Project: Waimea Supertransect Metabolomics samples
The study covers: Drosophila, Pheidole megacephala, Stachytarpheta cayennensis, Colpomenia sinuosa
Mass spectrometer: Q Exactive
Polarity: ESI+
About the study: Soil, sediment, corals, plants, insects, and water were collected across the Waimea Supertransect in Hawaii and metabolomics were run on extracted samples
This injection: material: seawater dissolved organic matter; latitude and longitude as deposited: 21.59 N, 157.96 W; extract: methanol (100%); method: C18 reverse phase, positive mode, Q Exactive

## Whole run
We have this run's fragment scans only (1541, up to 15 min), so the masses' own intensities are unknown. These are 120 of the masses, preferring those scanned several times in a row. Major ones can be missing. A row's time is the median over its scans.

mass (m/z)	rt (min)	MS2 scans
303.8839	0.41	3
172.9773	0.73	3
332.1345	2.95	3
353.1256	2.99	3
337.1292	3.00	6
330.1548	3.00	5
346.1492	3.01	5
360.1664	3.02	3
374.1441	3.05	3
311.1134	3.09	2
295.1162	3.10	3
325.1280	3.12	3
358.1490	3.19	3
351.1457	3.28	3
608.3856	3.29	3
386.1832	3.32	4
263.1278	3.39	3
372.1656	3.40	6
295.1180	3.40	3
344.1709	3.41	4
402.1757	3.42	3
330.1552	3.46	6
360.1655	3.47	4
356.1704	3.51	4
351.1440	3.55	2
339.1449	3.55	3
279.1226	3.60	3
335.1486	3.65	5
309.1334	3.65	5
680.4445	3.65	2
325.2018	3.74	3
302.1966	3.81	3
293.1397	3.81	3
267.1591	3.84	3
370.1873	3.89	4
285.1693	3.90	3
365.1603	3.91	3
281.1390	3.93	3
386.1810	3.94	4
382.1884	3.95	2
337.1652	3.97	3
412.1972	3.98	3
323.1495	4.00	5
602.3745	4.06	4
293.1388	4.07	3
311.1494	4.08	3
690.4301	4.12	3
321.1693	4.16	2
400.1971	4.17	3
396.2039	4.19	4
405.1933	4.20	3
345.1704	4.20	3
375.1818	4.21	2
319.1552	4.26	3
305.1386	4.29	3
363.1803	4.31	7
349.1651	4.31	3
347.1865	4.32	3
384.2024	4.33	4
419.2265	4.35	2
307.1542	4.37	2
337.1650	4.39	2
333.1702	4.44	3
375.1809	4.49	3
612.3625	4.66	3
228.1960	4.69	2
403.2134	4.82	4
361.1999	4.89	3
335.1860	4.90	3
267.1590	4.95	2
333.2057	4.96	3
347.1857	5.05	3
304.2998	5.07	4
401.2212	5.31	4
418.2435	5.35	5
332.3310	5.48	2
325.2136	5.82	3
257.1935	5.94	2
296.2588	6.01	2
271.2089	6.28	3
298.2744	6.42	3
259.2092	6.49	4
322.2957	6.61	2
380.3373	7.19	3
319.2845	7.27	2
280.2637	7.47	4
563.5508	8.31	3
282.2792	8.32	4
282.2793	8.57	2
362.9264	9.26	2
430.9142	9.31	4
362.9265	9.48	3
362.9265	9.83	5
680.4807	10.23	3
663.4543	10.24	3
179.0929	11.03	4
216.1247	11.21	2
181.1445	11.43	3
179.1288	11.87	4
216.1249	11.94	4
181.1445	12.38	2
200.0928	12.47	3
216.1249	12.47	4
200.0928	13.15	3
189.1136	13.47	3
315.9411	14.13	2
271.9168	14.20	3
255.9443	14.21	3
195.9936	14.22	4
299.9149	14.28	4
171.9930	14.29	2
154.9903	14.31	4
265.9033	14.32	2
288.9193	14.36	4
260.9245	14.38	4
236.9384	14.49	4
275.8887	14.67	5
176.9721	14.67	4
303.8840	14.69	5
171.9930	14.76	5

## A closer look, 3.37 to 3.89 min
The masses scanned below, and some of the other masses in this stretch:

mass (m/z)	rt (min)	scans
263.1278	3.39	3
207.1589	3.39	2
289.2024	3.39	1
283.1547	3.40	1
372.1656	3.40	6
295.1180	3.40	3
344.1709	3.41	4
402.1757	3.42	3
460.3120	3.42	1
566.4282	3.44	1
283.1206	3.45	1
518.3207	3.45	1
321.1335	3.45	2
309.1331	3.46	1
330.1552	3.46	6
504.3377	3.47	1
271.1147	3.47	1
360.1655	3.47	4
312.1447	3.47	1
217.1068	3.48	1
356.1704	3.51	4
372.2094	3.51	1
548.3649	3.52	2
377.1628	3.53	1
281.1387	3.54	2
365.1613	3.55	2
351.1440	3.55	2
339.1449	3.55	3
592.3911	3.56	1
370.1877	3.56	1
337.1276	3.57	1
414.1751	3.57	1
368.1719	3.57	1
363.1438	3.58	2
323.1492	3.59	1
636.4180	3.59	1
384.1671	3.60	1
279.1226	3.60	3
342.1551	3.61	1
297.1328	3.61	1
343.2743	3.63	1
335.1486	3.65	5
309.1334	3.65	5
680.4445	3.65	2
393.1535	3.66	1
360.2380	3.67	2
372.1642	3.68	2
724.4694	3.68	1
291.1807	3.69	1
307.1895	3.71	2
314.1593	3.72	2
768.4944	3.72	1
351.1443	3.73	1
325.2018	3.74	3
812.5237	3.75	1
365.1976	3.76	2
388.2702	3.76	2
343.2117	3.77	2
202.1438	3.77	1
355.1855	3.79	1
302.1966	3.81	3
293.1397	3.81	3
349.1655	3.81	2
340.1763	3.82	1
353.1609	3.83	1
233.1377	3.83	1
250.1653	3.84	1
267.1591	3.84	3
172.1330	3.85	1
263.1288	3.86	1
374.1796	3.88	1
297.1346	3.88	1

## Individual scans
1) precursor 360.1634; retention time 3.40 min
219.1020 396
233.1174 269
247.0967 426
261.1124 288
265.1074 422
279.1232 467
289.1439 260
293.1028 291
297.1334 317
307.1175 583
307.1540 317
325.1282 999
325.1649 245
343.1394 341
Likely formula C16H22O8 ([M+NH4]+, ion C16H26NO8+).
Peak assignments: 219.1020 C13H15O3+ | 233.1174 C14H17O3+ | 247.0967 C14H15O4+ | 261.1124 C15H17O4+ | 265.1074 C14H17O5+ | 279.1232 C15H19O5+ | 293.1028 C15H17O6+ | 297.1334 C15H21O6+ (loss of CH5NO2) | 307.1175 C16H19O6+ (loss of 2 H2O + NH3) | 325.1282 C16H21O7+ (loss of H2O + NH3) | 343.1394 C16H23O8+ (loss of NH3)

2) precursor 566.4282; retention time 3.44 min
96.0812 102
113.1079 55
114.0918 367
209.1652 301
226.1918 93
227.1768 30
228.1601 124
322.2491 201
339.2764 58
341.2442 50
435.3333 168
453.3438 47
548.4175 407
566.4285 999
[M+H]+ of C30H55N5O5; best candidate, uncertain: O=C1CCCCCNC(=O)CCCCCNC(=O)CCCCCNC(=O)CCCCCNC(=O)CCCCCN1.
Peak assignments: 96.0812 C6H10N+ | 113.1079 C6H13N2+ | 114.0918 C6H12NO+ | 209.1652 C12H21N2O+ | 226.1918 C12H24N3O+ | 227.1768 C12H23N2O2+ | 228.1601 C12H22NO3+ | 322.2491 C18H32N3O2+ | 339.2764 C18H35N4O2+ | 341.2442 C18H33N2O4+ | 435.3333 C24H43N4O3+ (loss of C6H13NO2) | 453.3438 C24H45N4O4+ (loss of C6H11NO) | 548.4175 C30H54N5O4+ (loss of H2O) | 566.4285 C30H56N5O5+ precursor
Possible structures for C30H55N5O5 [M+H]+ (probability): O=C1CCCCCNC(=O)CCCCCNC(=O)CCCCCNC(=O)CCCCCNC(=O)CCCCCN1 58% | something else 42%

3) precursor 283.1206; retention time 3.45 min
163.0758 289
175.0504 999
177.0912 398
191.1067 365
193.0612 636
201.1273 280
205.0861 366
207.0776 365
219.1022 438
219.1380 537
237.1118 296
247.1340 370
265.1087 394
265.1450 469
Unassigned.

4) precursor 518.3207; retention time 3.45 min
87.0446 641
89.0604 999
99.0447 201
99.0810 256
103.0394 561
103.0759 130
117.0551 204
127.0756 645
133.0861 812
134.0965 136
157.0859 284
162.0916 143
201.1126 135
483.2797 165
Likely formula C22H44O12 ([M+NH4]+, ion C22H48NO12+).
Peak assignments: 87.0446 C4H7O2+ | 89.0604 C4H9O2+ | 99.0447 C5H7O2+ | 99.0810 C6H11O+ | 103.0394 C4H7O3+ | 103.0759 C5H11O2+ | 117.0551 C5H9O3+ | 127.0756 C7H11O2+ | 133.0861 C6H13O3+ | 157.0859 C8H13O3+ | 162.0916 C10H12NO+ | 201.1126 C10H17O4+ | 483.2797 C22H43O11+ (loss of H2O + NH3)

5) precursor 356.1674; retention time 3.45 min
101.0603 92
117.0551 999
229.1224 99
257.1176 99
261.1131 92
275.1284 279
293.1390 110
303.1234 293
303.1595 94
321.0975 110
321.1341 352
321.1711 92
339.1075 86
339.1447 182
Fragments with one fitting formula: 117.0551 C5H9O3+, 101.0603 C5H9O2+. Candidate ion formulas, none certain: C15H27NNaO7+, score 0.10.

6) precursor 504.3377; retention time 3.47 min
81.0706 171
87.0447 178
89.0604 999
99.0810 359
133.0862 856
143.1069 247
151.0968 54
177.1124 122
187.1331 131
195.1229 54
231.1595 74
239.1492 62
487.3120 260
Likely formula C22H46O11 ([M+NH4]+, ion C22H50NO11+). Class: Organooxygen compounds.
Peak assignments: 81.0706 C6H9+ | 87.0447 C4H7O2+ | 89.0604 C4H9O2+ | 99.0810 C6H11O+ | 133.0862 C6H13O3+ | 143.1069 C8H15O2+ | 151.0968 C6H15O4+ | 177.1124 C8H17O4+ | 187.1331 C10H19O3+ | 195.1229 C8H19O5+ | 231.1595 C12H23O4+ | 239.1492 C10H23O6+ | 487.3120 C22H47O11+ (loss of NH3)

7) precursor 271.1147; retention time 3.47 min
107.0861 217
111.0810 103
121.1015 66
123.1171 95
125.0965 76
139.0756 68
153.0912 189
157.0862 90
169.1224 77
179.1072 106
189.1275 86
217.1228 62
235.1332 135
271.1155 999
Tentative composition C11H20NaO6+.
Peak assignments: 107.0861 C8H11+ | 111.0810 C7H11O+ (loss of C4H9NaO5) | 121.1015 C9H13+ | 123.1171 C9H15+ (loss of C2H5NaO6) | 125.0965 C8H13O+ (loss of C3H7NaO5) | 139.0756 C8H11O2+ | 153.0912 C9H13O2+ | 157.0862 C8H13O3+ (loss of C3H7NaO3) | 169.1224 C10H17O2+ (loss of CH3NaO4) | 179.1072 C11H15O2+ | 271.1155 C11H20NaO6+ precursor

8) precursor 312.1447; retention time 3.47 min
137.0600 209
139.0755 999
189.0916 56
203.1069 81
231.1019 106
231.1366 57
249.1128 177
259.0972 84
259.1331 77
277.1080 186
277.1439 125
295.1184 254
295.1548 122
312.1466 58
Likely formula C15H18O6 ([M+NH4]+, ion C15H22NO6+).
Peak assignments: 137.0600 C8H9O2+ (loss of C7H13NO4) | 139.0755 C8H11O2+ (loss of C7H11NO4) | 189.0916 C12H13O2+ (loss of C3H9NO4) | 203.1069 C13H15O2+ (loss of C2H7NO4) | 231.1019 C14H15O3+ | 249.1128 C14H17O4+ (loss of CH5NO2) | 259.0972 C15H15O4+ (loss of 2 H2O + NH3) | 277.1080 C15H17O5+ (loss of H2O + NH3) | 295.1184 C15H19O6+ (loss of NH3) | 312.1466 C15H22NO6+ precursor

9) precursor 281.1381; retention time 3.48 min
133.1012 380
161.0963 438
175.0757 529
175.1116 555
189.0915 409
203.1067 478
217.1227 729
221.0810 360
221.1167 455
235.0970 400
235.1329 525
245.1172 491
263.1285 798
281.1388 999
Composition C15H21O5+; not identified further.
Peak assignments: 133.1012 C10H13+ (loss of C5H8O5) | 161.0963 C11H13O+ (loss of C4H8O4) | 175.0757 C11H11O2+ (loss of C4H10O3) | 175.1116 C12H15O+ (loss of C3H6O4) | 189.0915 C12H13O2+ (loss of C3H8O3) | 203.1067 C13H15O2+ (loss of C2H6O3) | 217.1227 C14H17O2+ (loss of CH2O2 + H2O) | 221.0810 C12H13O4+ (loss of C3H8O) | 235.0970 C13H15O4+ (loss of C2H6O) | 235.1329 C14H19O3+ (loss of CH2O2) | 245.1172 C15H17O3+ (loss of 2 H2O) | 263.1285 C15H19O4+ (loss of H2O) | 281.1388 C15H21O5+ precursor

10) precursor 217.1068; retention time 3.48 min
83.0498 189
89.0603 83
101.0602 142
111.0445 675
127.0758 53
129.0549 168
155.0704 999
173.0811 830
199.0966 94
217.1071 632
[M+H]+ of C10H16O5; best candidate, uncertain: Lactone G (AA-DEG), O=C1CCCCC(=O)OCCOCCO1.
Peak assignments: 83.0498 C5H7O+ (loss of C5H10O4) | 89.0603 C4H9O2+ (loss of C6H8O3) | 101.0602 C5H9O2+ (loss of C5H8O3) | 111.0445 C6H7O2+ (loss of C4H10O3) | 127.0758 C7H11O2+ (loss of C3H6O3) | 129.0549 C6H9O3+ (loss of C4H8O2) | 155.0704 C8H11O3+ (loss of C2H6O2) | 173.0811 C8H13O4+ (loss of C2H4O) | 199.0966 C10H15O4+ (loss of H2O) | 217.1071 C10H17O5+ precursor
Possible structures for C10H16O5 [M+H]+ (probability): Lactone G (AA-DEG), O=C1CCCCC(=O)OCCOCCO1 62% | something else 38%

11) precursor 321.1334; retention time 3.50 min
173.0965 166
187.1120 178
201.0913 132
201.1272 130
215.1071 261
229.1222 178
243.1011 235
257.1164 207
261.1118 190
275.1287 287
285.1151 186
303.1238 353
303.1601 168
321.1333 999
Likely formula C17H20O6 ([M+H]+, ion C17H21O6+).
Peak assignments: 173.0965 C12H13O+ (loss of C5H8O5) | 187.1120 C13H15O+ (loss of C4H6O5) | 201.0913 C13H13O2+ (loss of C4H8O4) | 215.1071 C14H15O2+ (loss of C3H6O4) | 229.1222 C15H17O2+ (loss of C2H4O4) | 275.1287 C16H19O4+ (loss of CH2O2) | 285.1151 C17H17O4+ (loss of 2 H2O) | 303.1238 C17H19O5+ (loss of H2O) | 321.1333 C17H21O6+ precursor

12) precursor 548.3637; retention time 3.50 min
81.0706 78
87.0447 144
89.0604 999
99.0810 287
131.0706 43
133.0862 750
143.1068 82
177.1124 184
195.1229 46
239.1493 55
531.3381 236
Likely formula C24H50O12 ([M+NH4]+, ion C24H54NO12+). Class: Organooxygen compounds.
Peak assignments: 81.0706 C6H9+ | 87.0447 C4H7O2+ | 89.0604 C4H9O2+ | 99.0810 C6H11O+ | 131.0706 C6H11O3+ | 133.0862 C6H13O3+ | 143.1068 C8H15O2+ | 177.1124 C8H17O4+ | 195.1229 C8H19O5+ | 239.1493 C10H23O6+ | 531.3381 C24H51O12+ (loss of NH3)

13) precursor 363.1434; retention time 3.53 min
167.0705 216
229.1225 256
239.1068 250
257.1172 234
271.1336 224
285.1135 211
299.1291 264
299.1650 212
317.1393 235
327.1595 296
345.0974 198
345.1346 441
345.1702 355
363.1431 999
Likely formula C19H22O7 ([M+H]+, ion C19H23O7+).
Peak assignments: 167.0705 C9H11O3+ (loss of C10H12O4) | 229.1225 C15H17O2+ (loss of C4H6O5) | 239.1068 C16H15O2+ (loss of C3H8O5) | 257.1172 C16H17O3+ (loss of C3H6O4) | 271.1336 C17H19O3+ (loss of C2H4O4) | 285.1135 C17H17O4+ (loss of C2H6O3) | 299.1291 C18H19O4+ (loss of CH2O2 + H2O) | 317.1393 C18H21O5+ (loss of CH2O2) | 345.1346 C19H21O6+ (loss of H2O) | 363.1431 C19H23O7+ precursor
Possible structures for C19H22O7 [M+H]+ (probability): Nagilactone C, CC(C)c1oc(=O)cc2c1C(O)C1OC(=O)C3(C)C(O)C4OC4C2(C)C13 15% | something else 85%

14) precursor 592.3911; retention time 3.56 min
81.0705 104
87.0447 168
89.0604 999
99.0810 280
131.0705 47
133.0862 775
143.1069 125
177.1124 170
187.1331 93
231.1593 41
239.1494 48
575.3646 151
Level 3: related to the [M+NH4]+ ion of dodecaethylene glycol, OCCOCCOCCOCCOCCOCCOCCOCCOCCOCCOCCOCCO, with +C2H4 (+28.0313 Da). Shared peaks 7, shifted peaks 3. Likely C26H54O13, observed as [M+NH4]+. The formula is firmer than the structure.
Peak assignments: 87.0447 C4H7O2+ | 89.0604 C4H9O2+ | 131.0705 C6H11O3+ | 133.0862 C6H13O3+ | 177.1124 C8H17O4+ | 575.3646 C26H55O13+ (loss of NH3)

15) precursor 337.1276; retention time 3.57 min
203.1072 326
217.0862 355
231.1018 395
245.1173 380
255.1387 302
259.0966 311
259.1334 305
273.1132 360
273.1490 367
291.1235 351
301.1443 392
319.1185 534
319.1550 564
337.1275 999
Tentative composition C17H21O7+.
Peak assignments: 203.1072 C13H15O2+ (loss of C4H6O5) | 217.0862 C13H13O3+ (loss of C4H8O4) | 231.1018 C14H15O3+ (loss of C3H6O4) | 245.1173 C15H17O3+ (loss of C2H4O4) | 259.0966 C15H15O4+ (loss of C2H6O3) | 259.1334 C16H19O3+ (loss of CH2O4) | 273.1132 C16H17O4+ (loss of CH2O2 + H2O) | 291.1235 C16H19O5+ (loss of CH2O2) | 319.1185 C17H19O6+ (loss of H2O) | 337.1275 C17H21O7+ precursor

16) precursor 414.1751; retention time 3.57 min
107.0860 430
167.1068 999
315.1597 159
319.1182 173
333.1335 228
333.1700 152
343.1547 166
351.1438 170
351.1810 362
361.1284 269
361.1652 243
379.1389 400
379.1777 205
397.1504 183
Tentative composition C19H28NO9+.
Peak assignments: 107.0860 C8H11+ | 167.1068 C10H15O2+ | 319.1182 C17H19O6+ | 333.1335 C18H21O6+ | 351.1438 C18H23O7+ (loss of CH5NO2) | 361.1284 C19H21O7+ (loss of 2 H2O + NH3) | 379.1389 C19H23O8+ (loss of H2O + NH3) | 397.1504 C19H25O9+ (loss of NH3)

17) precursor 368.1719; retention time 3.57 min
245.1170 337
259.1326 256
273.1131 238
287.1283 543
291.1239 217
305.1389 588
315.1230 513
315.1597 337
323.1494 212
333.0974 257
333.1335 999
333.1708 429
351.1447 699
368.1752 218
Likely formula C18H22O7 ([M+NH4]+, ion C18H26NO7+).
Peak assignments: 245.1170 C15H17O3+ (loss of C3H9NO4) | 273.1131 C16H17O4+ | 287.1283 C17H19O4+ | 291.1239 C16H19O5+ (loss of C2H7NO2) | 305.1389 C17H21O5+ (loss of CH5NO2) | 315.1230 C18H19O5+ (loss of 2 H2O + NH3) | 323.1494 C17H23O6+ (loss of CH3NO) | 333.1335 C18H21O6+ (loss of H2O + NH3) | 351.1447 C18H23O7+ (loss of NH3) | 368.1752 C18H26NO7+ precursor

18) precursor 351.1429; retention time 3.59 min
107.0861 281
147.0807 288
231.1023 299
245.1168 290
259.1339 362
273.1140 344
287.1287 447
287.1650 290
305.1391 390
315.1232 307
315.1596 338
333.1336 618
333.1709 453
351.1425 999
Elutes with scan 17, and the two masses fit one molecule, C18H22O7, as [M+NH4]+ there and [M+H]+ here. From this scan alone: Reads as calcium adduct ion (CaC18H28O2Cl+).

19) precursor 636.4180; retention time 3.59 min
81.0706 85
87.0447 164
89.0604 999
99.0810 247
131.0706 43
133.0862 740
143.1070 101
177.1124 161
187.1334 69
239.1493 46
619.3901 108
Likely formula C28H58O14 ([M+NH4]+, ion C28H62NO14+).
Peak assignments: 81.0706 C6H9+ | 87.0447 C4H7O2+ | 89.0604 C4H9O2+ | 99.0810 C6H11O+ | 131.0706 C6H11O3+ | 133.0862 C6H13O3+ | 143.1070 C8H15O2+ | 177.1124 C8H17O4+ | 187.1334 C10H19O3+ | 239.1493 C10H23O6+ | 619.3901 C28H59O14+ (loss of NH3)

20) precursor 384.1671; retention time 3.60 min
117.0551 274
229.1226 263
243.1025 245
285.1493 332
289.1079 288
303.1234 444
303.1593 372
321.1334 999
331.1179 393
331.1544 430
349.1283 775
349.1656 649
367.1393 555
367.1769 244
Likely formula C18H22O8 ([M+NH4]+, ion C18H26NO8+).
Peak assignments: 117.0551 C5H9O3+ | 229.1226 C15H17O2+ (loss of C3H9NO6) | 243.1025 C15H15O3+ | 289.1079 C16H17O5+ | 303.1234 C17H19O5+ | 321.1334 C17H21O6+ (loss of CH5NO2) | 331.1179 C18H19O6+ (loss of 2 H2O + NH3) | 349.1283 C18H21O7+ (loss of H2O + NH3) | 367.1393 C18H23O8+ (loss of NH3)

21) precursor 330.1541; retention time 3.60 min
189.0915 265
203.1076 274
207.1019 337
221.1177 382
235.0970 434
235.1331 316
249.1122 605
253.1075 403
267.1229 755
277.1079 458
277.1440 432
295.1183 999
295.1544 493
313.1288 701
Likely formula C15H20O7 ([M+NH4]+, ion C15H24NO7+).
Peak assignments: 189.0915 C12H13O2+ | 203.1076 C13H15O2+ | 207.1019 C12H15O3+ (loss of C3H9NO4) | 221.1177 C13H17O3+ (loss of C2H7NO4) | 235.0970 C13H15O4+ | 235.1331 C14H19O3+ (loss of CH5NO4) | 249.1122 C14H17O4+ | 253.1075 C13H17O5+ (loss of C2H7NO2) | 267.1229 C14H19O5+ (loss of CH5NO2) | 277.1079 C15H17O5+ (loss of 2 H2O + NH3) | 295.1183 C15H19O6+ (loss of H2O + NH3) | 313.1288 C15H21O7+ (loss of NH3)

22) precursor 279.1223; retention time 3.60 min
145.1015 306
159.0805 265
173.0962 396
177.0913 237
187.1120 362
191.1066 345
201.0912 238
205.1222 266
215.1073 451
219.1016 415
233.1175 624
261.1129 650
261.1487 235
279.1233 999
Composition C15H19O5+; not identified further.
Peak assignments: 145.1015 C11H13+ (loss of C4H6O5) | 159.0805 C11H11O+ (loss of C4H8O4) | 173.0962 C12H13O+ (loss of C3H6O4) | 177.0913 C11H13O2+ (loss of C4H6O3) | 187.1120 C13H15O+ (loss of C2H4O4) | 191.1066 C12H15O2+ (loss of C3H4O3) | 201.0912 C13H13O2+ (loss of C2H6O3) | 205.1222 C13H17O2+ (loss of C2H2O3) | 215.1073 C14H15O2+ (loss of CH2O2 + H2O) | 219.1016 C13H15O3+ (loss of C2H4O2) | 233.1175 C14H17O3+ (loss of CH2O2) | 261.1129 C15H17O4+ (loss of H2O) | 279.1233 C15H19O5+ precursor

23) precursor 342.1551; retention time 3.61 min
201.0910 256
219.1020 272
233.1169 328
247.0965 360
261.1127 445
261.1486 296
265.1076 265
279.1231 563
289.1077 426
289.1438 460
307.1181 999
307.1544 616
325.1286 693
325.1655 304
Likely formula C16H20O7 ([M+NH4]+, ion C16H24NO7+).
Peak assignments: 201.0910 C13H13O2+ | 219.1020 C13H15O3+ (loss of C3H9NO4) | 247.0965 C14H15O4+ | 261.1127 C15H17O4+ | 265.1076 C14H17O5+ (loss of C2H7NO2) | 279.1231 C15H19O5+ (loss of CH5NO2) | 289.1077 C16H17O5+ (loss of 2 H2O + NH3) | 307.1181 C16H19O6+ (loss of H2O + NH3) | 325.1286 C16H21O7+ (loss of NH3)

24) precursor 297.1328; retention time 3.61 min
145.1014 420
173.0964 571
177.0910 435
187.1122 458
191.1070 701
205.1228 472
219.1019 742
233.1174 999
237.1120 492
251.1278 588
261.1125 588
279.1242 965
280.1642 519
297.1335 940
Composition C15H21O6+; not identified further.
Peak assignments: 145.1014 C11H13+ (loss of C4H8O6) | 173.0964 C12H13O+ (loss of C3H8O5) | 177.0910 C11H13O2+ (loss of C4H8O4) | 187.1122 C13H15O+ (loss of C2H6O5) | 191.1070 C12H15O2+ (loss of C3H6O4) | 205.1228 C13H17O2+ (loss of C2H4O4) | 219.1019 C13H15O3+ (loss of C2H6O3) | 233.1174 C14H17O3+ (loss of CH2O2 + H2O) | 237.1120 C13H17O4+ (loss of C2H4O2) | 251.1278 C14H19O4+ (loss of CH2O2) | 261.1125 C15H17O4+ (loss of 2 H2O) | 279.1242 C15H19O5+ (loss of H2O) | 297.1335 C15H21O6+ precursor

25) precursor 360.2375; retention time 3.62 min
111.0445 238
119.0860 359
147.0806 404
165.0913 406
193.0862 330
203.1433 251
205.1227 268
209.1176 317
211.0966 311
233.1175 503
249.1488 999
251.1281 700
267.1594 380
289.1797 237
Likely formula C18H30O6 ([M+NH4]+, ion C18H34NO6+).
Peak assignments: 111.0445 C6H7O2+ | 119.0860 C9H11+ | 147.0806 C10H11O+ | 165.0913 C10H13O2+ | 193.0862 C11H13O3+ | 249.1488 C15H21O3+ | 267.1594 C15H23O4+ | 289.1797 C18H25O3+

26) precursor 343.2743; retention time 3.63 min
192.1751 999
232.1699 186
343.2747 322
Likely formula C22H34N2O ([M+H]+, ion C22H35N2O+).
Peak assignments: 192.1751 C13H22N+ (loss of C9H13NO) | 232.1699 C15H22NO+ (loss of C7H13N) | 343.2747 C22H35N2O+ precursor

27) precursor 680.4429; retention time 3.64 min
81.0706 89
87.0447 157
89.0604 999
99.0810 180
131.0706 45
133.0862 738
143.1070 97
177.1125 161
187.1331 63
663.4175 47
[M+NH4]+ of C30H62O15; a weak lead is OCCOCCOCCOCCOCCOCCOCCCCOCCOCCOCCOCCOCCOCCOCCO or something close to it.
Peak assignments: 81.0706 C6H9+ | 87.0447 C4H7O2+ | 89.0604 C4H9O2+ | 99.0810 C6H11O+ | 131.0706 C6H11O3+ | 133.0862 C6H13O3+ | 143.1070 C8H15O2+ | 177.1125 C8H17O4+ | 187.1331 C10H19O3+ | 663.4175 C30H63O15+ (loss of NH3)

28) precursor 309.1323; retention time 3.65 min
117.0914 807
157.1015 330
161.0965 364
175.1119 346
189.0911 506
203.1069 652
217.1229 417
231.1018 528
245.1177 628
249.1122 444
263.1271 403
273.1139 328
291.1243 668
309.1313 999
Precursor loses CH2O2 to 263.1271, C2H4O2 to 249.1122, CH2O2 + H2O to 245.1177. Candidate ion formulas, none certain: C16H21O6+, score 0.86. If right, neutral C16H20O6, [M+H]+. Under C16H21O6+: fragment formulas: 291.1243 C16H19O5+, 273.1139 C16H17O4+, 249.1122 C14H17O4+, 245.1177 C15H17O3+, 231.1018 C14H15O3+, 217.1229 C14H17O2+, 203.1069 C13H15O2+, 189.0911 C12H13O2+, 175.1119 C12H15O+, 161.0965 C11H13O+, 157.1015 C12H13+, 117.0914 C6H13O2+. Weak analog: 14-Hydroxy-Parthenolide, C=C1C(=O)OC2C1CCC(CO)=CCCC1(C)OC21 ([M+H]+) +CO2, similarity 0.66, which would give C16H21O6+.

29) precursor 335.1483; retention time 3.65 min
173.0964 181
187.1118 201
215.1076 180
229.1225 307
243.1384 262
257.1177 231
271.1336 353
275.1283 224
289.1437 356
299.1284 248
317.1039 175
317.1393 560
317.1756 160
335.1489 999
Composition C18H23O6+; not identified further.
Peak assignments: 173.0964 C12H13O+ (loss of C6H10O5) | 187.1118 C13H15O+ (loss of C5H8O5) | 215.1076 C14H15O2+ (loss of C4H8O4) | 229.1225 C15H17O2+ (loss of C3H6O4) | 243.1384 C16H19O2+ (loss of C2H4O4) | 257.1177 C16H17O3+ (loss of C2H6O3) | 271.1336 C17H19O3+ (loss of CH2O2 + H2O) | 275.1283 C16H19O4+ (loss of C2H4O2) | 289.1437 C17H21O4+ (loss of CH2O2) | 299.1284 C18H19O4+ (loss of 2 H2O) | 317.1393 C18H21O5+ (loss of H2O) | 335.1489 C18H23O6+ precursor

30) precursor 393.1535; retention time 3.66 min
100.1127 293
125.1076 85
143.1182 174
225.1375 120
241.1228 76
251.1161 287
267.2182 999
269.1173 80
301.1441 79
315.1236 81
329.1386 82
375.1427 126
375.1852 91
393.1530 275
Tentative composition C20H25O8+. A better scan would help confirm this. Some main peaks are unassigned, so the spectrum may be mixed.

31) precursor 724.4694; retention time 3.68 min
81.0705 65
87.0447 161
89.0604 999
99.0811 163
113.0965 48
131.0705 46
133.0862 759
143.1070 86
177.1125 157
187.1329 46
Tentative composition C32H70NO16+.
Peak assignments: 81.0705 C6H9+ | 87.0447 C4H7O2+ | 89.0604 C4H9O2+ | 99.0811 C6H11O+ | 113.0965 C7H13O+ | 131.0705 C6H11O3+ | 133.0862 C6H13O3+ | 143.1070 C8H15O2+ | 177.1125 C8H17O4+ | 187.1329 C10H19O3+
Possible structures for C32H66O16 [M+NH4]+ (probability): OCCOCCOCCOCCOCCOCCOCCOCCCCOCCOCCOCCOCCOCCOCCOCCO (in silico) 11% | CCOCCOCCOCCOCCOCCOCCOCCOCCOCCOCCOCCOCCOCCOCCOCCO 4% | something else 85%

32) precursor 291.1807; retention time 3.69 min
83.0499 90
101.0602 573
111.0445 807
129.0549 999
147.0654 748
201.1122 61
Likely formula C14H26O6 ([M+H]+, ion C14H27O6+). Class: Fatty Acyls.
Peak assignments: 83.0499 C5H7O+ | 101.0602 C5H9O2+ (loss of C9H18O4) | 111.0445 C6H7O2+ | 129.0549 C6H9O3+ (loss of C8H18O3) | 147.0654 C6H11O4+ (loss of C8H16O2) | 201.1122 C10H17O4+ (loss of C4H10O2)

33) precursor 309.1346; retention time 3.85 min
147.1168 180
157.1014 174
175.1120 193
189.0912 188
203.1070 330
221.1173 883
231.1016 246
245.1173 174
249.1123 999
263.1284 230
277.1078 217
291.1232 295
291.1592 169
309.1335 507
Likely formula C16H20O6 ([M+H]+, ion C16H21O6+).
Peak assignments: 147.1168 C11H15+ (loss of C5H6O6) | 157.1014 C12H13+ (loss of C4H8O6) | 175.1120 C12H15O+ (loss of C4H6O5) | 189.0912 C12H13O2+ (loss of C4H8O4) | 203.1070 C13H15O2+ (loss of C3H6O4) | 221.1173 C13H17O3+ (loss of C3H4O3) | 231.1016 C14H15O3+ (loss of C2H6O3) | 245.1173 C15H17O3+ (loss of CH2O2 + H2O) | 249.1123 C14H17O4+ (loss of C2H4O2) | 263.1284 C15H19O4+ (loss of CH2O2) | 277.1078 C15H17O5+ (loss of CH4O) | 291.1232 C16H19O5+ (loss of H2O) | 309.1335 C16H21O6+ precursor

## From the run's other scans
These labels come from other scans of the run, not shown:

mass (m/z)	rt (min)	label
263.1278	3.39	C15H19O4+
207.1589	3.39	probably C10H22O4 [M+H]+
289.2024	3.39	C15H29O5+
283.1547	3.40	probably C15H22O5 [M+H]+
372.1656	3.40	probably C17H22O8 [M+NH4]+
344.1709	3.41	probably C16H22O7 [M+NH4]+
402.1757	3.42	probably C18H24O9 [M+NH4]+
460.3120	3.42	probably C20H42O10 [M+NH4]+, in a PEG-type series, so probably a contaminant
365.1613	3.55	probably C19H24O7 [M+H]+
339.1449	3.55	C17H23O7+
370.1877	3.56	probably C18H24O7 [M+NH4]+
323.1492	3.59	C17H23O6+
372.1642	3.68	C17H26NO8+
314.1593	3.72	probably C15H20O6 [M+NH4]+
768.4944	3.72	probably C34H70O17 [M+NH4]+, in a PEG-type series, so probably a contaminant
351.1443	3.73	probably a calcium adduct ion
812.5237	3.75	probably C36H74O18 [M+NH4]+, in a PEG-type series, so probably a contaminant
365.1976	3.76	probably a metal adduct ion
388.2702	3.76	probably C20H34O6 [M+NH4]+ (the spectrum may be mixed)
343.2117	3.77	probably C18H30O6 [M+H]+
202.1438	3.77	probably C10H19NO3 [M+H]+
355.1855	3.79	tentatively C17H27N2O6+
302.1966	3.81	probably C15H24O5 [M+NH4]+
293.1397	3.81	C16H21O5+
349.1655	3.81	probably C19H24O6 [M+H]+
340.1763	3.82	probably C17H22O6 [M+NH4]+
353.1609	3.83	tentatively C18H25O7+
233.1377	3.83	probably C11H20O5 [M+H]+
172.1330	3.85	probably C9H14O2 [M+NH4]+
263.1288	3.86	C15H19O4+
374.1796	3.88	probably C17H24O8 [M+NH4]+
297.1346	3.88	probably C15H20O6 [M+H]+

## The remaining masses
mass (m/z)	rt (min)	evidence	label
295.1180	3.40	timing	probably [M+H-H2O]+ of the molecule that gives 330.1552 (C15H20O7)
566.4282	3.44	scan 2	tentatively O=C1CCCCCNC(=O)CCCCCNC(=O)CCCCCNC(=O)CCCCCNC(=O)CCCCCN1, C30H55N5O5 [M+H]+, usually a lab contaminant
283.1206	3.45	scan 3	no label
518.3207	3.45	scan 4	probably C22H44O12 [M+NH4]+
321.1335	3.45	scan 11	probably C17H20O6 [M+H]+
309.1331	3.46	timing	probably [M+H-H2O]+ of the molecule that gives 344.1709 (C16H22O7)
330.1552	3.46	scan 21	probably C15H20O7 [M+NH4]+
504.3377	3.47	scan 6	probably C22H46O11 [M+NH4]+, in a PEG-type series, so probably a contaminant
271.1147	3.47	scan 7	tentatively C11H20NaO6+
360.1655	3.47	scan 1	probably C16H22O8 [M+NH4]+
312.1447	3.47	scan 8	probably C15H18O6 [M+NH4]+
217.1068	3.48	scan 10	tentatively Lactone G (AA-DEG), C10H16O5 [M+H]+, usually a lab contaminant
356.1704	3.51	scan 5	no label
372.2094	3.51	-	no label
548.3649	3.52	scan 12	probably C24H50O12 [M+NH4]+, in a PEG-type series, so probably a contaminant
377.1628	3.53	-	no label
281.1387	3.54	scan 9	C15H21O5+
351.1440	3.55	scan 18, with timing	probably [M+H]+ of the molecule that gives 368.1719 (C18H22O7)
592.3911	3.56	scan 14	probably C26H54O13 [M+NH4]+, in a PEG-type series, so probably a contaminant
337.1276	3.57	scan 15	tentatively C17H21O7+
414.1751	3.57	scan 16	tentatively C19H28NO9+
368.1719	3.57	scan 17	probably C18H22O7 [M+NH4]+
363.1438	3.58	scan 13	probably C19H22O7 [M+H]+
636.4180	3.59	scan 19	probably C28H58O14 [M+NH4]+, in a PEG-type series, so probably a contaminant
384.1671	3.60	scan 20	probably C18H22O8 [M+NH4]+
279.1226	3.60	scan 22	C15H19O5+
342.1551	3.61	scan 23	probably C16H20O7 [M+NH4]+
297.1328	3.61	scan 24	C15H21O6+
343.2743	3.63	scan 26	probably C22H34N2O [M+H]+
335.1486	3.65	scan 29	C18H23O6+
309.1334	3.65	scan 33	probably C16H20O6 [M+H]+
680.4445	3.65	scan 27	tentatively OCCOCCOCCOCCOCCOCCOCCCCOCCOCCOCCOCCOCCOCCOCCO or an isomer, C30H62O15 [M+NH4]+, usually a lab contaminant
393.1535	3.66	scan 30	tentatively C20H25O8+ (the spectrum may be mixed)
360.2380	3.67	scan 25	probably C18H30O6 [M+NH4]+
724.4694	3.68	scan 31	tentatively C32H70NO16+, in a PEG-type series, so probably a contaminant
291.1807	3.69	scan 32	probably C14H26O6 [M+H]+
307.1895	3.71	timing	probably [M+H-2H2O]+ of the molecule that gives 360.2380 (C18H30O6)
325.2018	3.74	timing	probably [M+H-H2O]+ of the molecule that gives 360.2380 (C18H30O6)
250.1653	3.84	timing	probably [M+NH4]+ of the molecule that gives 233.1377 (C11H20O5)
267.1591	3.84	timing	probably [M+H-H2O]+ of the molecule that gives 302.1966 (C15H24O5)

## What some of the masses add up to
- At 3.41 min, 2 masses probably come from one molecule, C16H22O7: 344.1709 [M+NH4]+ and 309.1331 [M+H-H2O]+.
- At 3.46 min, 2 masses probably come from one molecule, C15H20O7: 330.1552 [M+NH4]+ and 295.1180 [M+H-H2O]+.
- At 3.57 min, 2 masses probably come from one molecule, C18H22O7: 368.1719 [M+NH4]+ and 351.1440 [M+H]+.
- At 3.67 min, 3 masses probably come from one molecule, C18H30O6: 360.2380 [M+NH4]+, 325.2018 [M+H-H2O]+ and 307.1895 [M+H-2H2O]+.
- At 3.81 min, 2 masses probably come from one molecule, C15H24O5: 302.1966 [M+NH4]+ and 267.1591 [M+H-H2O]+.
- At 3.83 min, 2 masses probably come from one molecule, C11H20O5: 233.1377 [M+H]+ and 250.1653 [M+NH4]+.